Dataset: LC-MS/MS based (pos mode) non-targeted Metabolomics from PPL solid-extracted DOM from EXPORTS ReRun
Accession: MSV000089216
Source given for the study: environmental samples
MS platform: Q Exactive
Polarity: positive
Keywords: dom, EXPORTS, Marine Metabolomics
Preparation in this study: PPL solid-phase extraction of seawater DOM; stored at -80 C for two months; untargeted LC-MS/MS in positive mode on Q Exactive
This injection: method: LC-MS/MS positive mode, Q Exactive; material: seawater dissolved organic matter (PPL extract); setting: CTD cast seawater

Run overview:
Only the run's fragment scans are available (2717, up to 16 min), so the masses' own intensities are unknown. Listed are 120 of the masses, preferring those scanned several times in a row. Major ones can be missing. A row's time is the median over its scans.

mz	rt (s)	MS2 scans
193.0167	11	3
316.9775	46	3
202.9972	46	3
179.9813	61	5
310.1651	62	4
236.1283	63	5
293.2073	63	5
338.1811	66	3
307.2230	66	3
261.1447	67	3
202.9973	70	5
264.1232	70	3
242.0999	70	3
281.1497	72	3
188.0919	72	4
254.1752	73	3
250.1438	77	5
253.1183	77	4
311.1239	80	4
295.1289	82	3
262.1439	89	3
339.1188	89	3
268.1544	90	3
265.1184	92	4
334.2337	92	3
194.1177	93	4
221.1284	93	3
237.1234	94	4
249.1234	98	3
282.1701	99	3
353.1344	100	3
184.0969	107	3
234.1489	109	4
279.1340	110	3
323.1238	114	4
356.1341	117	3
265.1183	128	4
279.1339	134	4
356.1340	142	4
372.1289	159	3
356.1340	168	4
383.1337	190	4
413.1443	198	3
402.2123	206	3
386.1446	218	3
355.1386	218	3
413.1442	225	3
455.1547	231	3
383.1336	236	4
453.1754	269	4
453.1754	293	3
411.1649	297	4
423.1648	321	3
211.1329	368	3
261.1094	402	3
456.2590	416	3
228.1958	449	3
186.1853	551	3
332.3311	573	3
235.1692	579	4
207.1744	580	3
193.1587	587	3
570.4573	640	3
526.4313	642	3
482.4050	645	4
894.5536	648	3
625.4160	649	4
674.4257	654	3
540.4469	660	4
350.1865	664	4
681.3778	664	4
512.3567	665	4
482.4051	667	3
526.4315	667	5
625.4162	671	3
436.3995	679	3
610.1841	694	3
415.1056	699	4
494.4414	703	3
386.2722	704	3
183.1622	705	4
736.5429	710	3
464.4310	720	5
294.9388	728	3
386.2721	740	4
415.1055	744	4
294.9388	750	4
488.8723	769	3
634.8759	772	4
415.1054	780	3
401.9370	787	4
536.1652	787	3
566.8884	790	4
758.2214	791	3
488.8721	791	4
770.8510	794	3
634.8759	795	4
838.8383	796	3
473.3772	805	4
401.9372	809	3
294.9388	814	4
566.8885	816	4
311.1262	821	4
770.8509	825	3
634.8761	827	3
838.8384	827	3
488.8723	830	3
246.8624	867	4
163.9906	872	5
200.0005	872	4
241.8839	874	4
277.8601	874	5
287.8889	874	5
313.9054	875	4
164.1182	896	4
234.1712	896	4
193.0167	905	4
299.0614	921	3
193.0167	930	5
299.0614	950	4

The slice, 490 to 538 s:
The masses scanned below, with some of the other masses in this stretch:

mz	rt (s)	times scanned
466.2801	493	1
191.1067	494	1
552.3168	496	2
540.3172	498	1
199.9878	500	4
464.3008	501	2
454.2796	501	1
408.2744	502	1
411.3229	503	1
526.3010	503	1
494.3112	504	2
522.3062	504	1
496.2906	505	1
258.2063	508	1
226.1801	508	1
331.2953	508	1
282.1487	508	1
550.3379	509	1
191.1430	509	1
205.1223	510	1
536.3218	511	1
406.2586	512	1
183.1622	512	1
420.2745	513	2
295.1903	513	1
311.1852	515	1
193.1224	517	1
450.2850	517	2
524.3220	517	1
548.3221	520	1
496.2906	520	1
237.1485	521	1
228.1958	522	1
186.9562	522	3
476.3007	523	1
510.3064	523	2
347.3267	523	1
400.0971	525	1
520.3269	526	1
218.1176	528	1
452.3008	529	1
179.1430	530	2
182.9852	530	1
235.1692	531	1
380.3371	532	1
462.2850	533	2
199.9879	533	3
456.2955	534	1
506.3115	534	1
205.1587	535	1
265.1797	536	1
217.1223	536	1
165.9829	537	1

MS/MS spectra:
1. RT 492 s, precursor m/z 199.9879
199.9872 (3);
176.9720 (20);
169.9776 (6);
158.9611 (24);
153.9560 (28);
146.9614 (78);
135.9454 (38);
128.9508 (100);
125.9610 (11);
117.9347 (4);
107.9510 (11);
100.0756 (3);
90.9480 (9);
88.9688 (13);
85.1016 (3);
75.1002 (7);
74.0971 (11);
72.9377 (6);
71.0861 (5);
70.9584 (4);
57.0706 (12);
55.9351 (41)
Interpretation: Likely inorganic or metal-containing ion. Confidence 0.80.

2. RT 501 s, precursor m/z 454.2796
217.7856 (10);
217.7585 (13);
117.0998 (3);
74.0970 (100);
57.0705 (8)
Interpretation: By mass alone: 74.0970 C4H12N+, 57.0705 C4H9+. Tentative formulas, best first: C24H40NO7+ 0.42. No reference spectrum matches.

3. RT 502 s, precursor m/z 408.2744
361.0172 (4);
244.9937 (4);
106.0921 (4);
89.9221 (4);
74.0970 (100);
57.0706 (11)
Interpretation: Tentative composition C23H38NO5+. Confidence 0.73.
Annotated peaks: 57.0706 C4H9+; 74.0970 C4H12N+

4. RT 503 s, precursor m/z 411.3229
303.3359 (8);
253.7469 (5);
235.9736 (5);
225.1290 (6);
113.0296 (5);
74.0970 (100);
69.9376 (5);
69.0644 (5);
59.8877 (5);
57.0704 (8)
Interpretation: By mass alone: 74.0970 C4H12N+, 57.0704 C4H9+. No formula scored well. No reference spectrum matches.

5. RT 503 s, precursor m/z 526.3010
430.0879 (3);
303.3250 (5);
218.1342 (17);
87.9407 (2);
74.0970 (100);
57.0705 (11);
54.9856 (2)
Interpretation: Tentative composition C27H44NO9+. This ion alone may not settle the call. Confidence 0.69.
Annotated peaks: 57.0705 C4H9+; 74.0970 C4H12N+

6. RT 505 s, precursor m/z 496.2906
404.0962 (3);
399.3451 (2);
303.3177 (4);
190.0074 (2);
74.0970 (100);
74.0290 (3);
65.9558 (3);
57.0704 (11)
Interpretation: By mass alone: 74.0970 C4H12N+, 57.0704 C4H9+. No formula scored well. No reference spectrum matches.

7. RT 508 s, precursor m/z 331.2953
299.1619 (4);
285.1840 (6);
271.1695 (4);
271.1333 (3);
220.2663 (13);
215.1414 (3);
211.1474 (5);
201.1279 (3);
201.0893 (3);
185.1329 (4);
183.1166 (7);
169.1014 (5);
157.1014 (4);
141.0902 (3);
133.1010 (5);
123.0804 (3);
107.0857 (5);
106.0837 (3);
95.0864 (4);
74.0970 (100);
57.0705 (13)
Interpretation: Ion formula C18H39N2O3+; adduct and structure open. This ion alone may not settle the call. Confidence 0.97.
Annotated peaks: 57.0705 C4H9+; 74.0970 C4H12N+; 107.0857 C8H11+; 133.1010 C10H13+; 157.1014 C12H13+

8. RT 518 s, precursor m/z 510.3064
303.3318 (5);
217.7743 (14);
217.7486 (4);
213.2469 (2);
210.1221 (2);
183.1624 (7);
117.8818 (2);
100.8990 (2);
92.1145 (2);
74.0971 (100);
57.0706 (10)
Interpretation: By mass alone: 74.0971 C4H12N+. Tentative formulas, best first: C27H44NO8+ 0.17. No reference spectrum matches.

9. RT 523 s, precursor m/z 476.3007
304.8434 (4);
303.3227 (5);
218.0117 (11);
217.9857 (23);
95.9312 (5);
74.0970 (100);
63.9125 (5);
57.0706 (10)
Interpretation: Tentative composition C27H42NO6+. This scan alone may not settle the call. Confidence 0.69.
Annotated peaks: 57.0706 C4H9+; 74.0970 C4H12N+

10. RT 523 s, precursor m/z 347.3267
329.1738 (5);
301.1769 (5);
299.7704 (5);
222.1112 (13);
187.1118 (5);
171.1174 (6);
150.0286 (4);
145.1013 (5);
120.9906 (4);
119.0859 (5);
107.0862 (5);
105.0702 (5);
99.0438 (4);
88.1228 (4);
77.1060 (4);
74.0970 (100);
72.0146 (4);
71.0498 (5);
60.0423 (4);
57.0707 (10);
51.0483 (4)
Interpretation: Tentative composition C19H43N2O3+. This scan alone may not settle the call. Confidence 0.83.
Annotated peaks: 57.0707 C4H9+; 71.0498 C4H7O+; 74.0970 C4H12N+; 105.0702 C8H9+; 107.0862 C8H11+; 119.0859 C9H11+; 145.1013 C11H13+

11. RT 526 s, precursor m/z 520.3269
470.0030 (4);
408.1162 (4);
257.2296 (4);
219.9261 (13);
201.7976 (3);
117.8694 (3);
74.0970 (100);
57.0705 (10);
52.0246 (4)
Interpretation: Tentative formulas, best first: C29H46NO7+ 0.51. If C29H46NO7+: fragments: 74.0970 C4H12N+, 57.0705 C4H9+. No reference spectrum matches.

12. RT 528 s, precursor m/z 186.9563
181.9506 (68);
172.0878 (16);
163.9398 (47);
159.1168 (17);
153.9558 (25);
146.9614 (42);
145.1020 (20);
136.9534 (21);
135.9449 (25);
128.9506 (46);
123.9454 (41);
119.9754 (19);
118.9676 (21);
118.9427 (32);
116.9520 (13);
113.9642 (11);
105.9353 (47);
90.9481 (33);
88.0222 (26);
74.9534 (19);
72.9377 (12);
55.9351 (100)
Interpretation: Likely inorganic or metal-containing ion. Confidence 0.80.

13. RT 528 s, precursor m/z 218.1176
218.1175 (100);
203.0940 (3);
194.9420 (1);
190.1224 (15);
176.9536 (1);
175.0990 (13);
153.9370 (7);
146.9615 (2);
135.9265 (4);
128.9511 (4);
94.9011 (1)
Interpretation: Ion formula C13H16NO2+; adduct and structure open. Confidence 0.98.
Annotated peaks: 175.0990 C11H13NO+•; 190.1224 C12H16NO+ (loss of CO); 203.0940 C12H13NO2+•; 218.1175 precursor
Candidates for C13H15NO2 [M+H]+, with the chance of each: 0.06 7-methoxy-1,2,4-trimethylindole-3-carbaldehyde, COc1ccc(C)c2c(C=O)c(C)n(C)c12; 0.04 5-methoxy-1,2,7-trimethylindole-3-carbaldehyde, COc1cc(C)c2c(c1)c(C=O)c(C)n2C; 0.90 other

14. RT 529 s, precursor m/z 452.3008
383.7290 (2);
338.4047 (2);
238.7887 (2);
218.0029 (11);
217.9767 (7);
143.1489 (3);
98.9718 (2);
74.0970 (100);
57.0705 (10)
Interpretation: Tentative composition C25H42NO6+. Confidence 0.73.
Annotated peaks: 57.0705 C4H9+; 74.0970 C4H12N+

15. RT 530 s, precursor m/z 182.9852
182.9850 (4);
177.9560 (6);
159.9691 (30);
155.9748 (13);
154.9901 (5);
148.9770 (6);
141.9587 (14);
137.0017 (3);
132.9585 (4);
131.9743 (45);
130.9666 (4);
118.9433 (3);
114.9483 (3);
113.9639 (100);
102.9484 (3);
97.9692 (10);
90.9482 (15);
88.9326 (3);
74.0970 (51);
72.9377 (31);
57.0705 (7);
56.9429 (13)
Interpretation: Likely inorganic or metal-containing ion. Confidence 0.80.

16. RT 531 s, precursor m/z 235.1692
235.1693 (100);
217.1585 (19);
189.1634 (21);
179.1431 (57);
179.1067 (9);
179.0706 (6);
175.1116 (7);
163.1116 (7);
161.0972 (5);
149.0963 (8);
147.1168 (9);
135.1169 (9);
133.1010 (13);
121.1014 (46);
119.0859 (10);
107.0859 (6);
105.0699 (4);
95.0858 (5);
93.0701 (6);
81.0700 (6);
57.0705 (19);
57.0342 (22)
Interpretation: Ion C15H23O2+, likely [M+H]+ of C15H22O2; structure open. Confidence 0.89.
Annotated peaks: 57.0342 C3H5O+ (loss of C12H18O); 57.0705 C4H9+ (loss of C11H14O2); 81.0700 C6H9+ (loss of C9H14O2); 93.0701 C7H9+ (loss of C8H14O2); 95.0858 C7H11+ (loss of C8H12O2); 105.0699 C8H9+ (loss of C7H14O2); 107.0859 C8H11+ (loss of C7H12O2); 119.0859 C9H11+ (loss of C6H12O2); 121.1014 C9H13+ (loss of C6H10O2); 133.1010 C10H13+ (loss of C5H10O2); 135.1169 C10H15+ (loss of C5H8O2); 147.1168 C11H15+ (loss of C4H8O2); 149.0963 C10H13O+ (loss of C5H10O); 161.0972 C11H13O+ (loss of C4H10O); 163.1116 C11H15O+ (loss of C4H8O); 175.1116 C12H15O+ (loss of C3H8O); 179.1067 C11H15O2+ (loss of C4H8); 179.1431 C12H19O+ (loss of C3H4O); 189.1634 C14H21+ (loss of CH2O2); 217.1585 C15H21O+ (loss of H2O); 235.1693 precursor

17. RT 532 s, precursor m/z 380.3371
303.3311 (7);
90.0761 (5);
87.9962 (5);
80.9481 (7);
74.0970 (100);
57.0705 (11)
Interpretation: Tentative composition C20H46NO5+. Confidence 0.59.
Annotated peaks: 57.0705 C4H9+; 74.0970 C4H12N+

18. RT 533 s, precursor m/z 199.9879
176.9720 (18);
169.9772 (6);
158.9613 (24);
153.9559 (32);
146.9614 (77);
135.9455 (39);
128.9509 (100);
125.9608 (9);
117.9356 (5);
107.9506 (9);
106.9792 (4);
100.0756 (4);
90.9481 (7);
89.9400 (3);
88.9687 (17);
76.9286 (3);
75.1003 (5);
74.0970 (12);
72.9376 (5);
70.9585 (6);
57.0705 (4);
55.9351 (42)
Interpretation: Likely inorganic or metal-containing ion. Confidence 0.80.

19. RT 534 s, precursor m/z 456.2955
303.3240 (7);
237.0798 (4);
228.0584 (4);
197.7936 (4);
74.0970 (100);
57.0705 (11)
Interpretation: By mass alone: 74.0970 C4H12N+, 57.0705 C4H9+. Tentative formulas, best first: C24H42NO7+ 0.53. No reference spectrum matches.

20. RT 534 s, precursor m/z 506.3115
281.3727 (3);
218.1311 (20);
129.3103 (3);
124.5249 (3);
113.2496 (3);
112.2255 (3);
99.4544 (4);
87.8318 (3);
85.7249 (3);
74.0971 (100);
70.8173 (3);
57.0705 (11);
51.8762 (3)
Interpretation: Tentative composition C28H44NO7+. This ion alone may not settle the call. Confidence 0.80.
Annotated peaks: 57.0705 C4H9+; 74.0971 C4H12N+; 218.1311 C14H18O2+•

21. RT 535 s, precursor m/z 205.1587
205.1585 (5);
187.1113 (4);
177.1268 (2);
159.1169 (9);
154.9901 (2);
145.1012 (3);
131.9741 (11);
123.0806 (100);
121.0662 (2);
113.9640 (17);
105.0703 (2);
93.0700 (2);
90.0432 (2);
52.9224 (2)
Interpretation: Ion formula C14H21O+; adduct and structure open. Confidence 1.00.
Annotated peaks: 123.0806 C8H11O+ (loss of C6H10); 159.1169 C12H15+ (loss of C2H6O); 205.1585 precursor

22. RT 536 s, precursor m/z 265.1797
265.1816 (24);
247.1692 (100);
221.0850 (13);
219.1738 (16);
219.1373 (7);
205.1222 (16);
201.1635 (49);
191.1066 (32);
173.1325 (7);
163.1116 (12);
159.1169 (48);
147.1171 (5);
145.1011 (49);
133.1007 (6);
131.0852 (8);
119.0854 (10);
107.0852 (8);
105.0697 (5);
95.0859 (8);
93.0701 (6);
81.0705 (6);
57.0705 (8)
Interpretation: Ion C16H25O3+, likely [M+H]+ of C16H24O3; structure open. Confidence 0.89.
Annotated peaks: 57.0705 C4H9+; 81.0705 C6H9+ (loss of C10H16O3); 93.0701 C7H9+ (loss of C9H16O3); 95.0859 C7H11+ (loss of C9H14O3); 105.0697 C8H9+ (loss of C8H16O3); 107.0852 C8H11+ (loss of C8H14O3); 119.0854 C9H11+ (loss of C7H14O3); 131.0852 C10H11+ (loss of C6H14O3); 133.1007 C10H13+ (loss of C6H12O3); 145.1011 C11H13+ (loss of C5H12O3); 147.1171 C11H15+ (loss of C5H10O3); 159.1169 C12H15+ (loss of C4H10O3); 163.1116 C11H15O+ (loss of C5H10O2); 173.1325 C13H17+ (loss of C3H8O3); 191.1066 C12H15O2+ (loss of C4H10O); 201.1635 C15H21+ (loss of CH2O2 + H2O); 205.1222 C13H17O2+ (loss of C3H8O); 247.1692 C16H23O2+ (loss of H2O); 265.1816 precursor

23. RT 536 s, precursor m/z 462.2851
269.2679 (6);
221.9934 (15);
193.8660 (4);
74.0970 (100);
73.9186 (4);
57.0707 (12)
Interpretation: Ion C26H40NO6+, likely [M+H]+ of C26H39NO6; structure open. Confidence 0.74.
Annotated peaks: 57.0707 C4H9+; 74.0970 C4H12N+

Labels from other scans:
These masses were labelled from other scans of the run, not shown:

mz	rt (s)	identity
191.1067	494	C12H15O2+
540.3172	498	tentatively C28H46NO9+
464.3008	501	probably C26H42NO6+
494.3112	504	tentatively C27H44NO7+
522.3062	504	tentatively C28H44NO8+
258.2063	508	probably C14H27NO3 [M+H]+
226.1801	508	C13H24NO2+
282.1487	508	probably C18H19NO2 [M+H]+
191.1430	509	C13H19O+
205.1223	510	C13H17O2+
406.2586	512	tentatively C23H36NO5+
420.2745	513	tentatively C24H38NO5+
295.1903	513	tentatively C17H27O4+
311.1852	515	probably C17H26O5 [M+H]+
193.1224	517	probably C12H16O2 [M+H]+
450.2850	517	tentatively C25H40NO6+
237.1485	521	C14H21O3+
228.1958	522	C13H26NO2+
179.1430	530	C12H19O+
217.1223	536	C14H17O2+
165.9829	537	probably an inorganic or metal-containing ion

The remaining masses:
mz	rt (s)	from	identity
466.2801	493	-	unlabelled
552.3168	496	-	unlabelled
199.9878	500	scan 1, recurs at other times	probably an inorganic or metal-containing ion (perhaps background, or a peak's tail)
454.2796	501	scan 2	unlabelled
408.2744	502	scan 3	tentatively C23H38NO5+
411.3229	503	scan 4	unlabelled
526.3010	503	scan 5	tentatively C27H44NO9+
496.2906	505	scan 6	unlabelled
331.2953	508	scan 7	probably C18H39N2O3+
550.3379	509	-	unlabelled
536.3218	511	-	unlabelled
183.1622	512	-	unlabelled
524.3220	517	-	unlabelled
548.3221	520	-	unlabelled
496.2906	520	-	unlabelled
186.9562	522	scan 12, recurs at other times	probably an inorganic or metal-containing ion (perhaps background, or a peak's tail)
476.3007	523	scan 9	tentatively C27H42NO6+
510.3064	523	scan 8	unlabelled
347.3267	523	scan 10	tentatively C19H43N2O3+
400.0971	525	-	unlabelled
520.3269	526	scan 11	unlabelled
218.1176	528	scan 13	C13H16NO2+
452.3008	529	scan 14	tentatively C25H42NO6+
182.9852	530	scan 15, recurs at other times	probably an inorganic or metal-containing ion (perhaps background, or a peak's tail)
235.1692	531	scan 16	probably C15H22O2 [M+H]+
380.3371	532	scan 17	tentatively C20H46NO5+
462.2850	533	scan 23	probably C26H39NO6 [M+H]+
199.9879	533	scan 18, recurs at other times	probably an inorganic or metal-containing ion (perhaps background, or a peak's tail)
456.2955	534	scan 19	unlabelled
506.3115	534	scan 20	tentatively C28H44NO7+
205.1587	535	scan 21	C14H21O+
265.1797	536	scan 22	probably C16H24O3 [M+H]+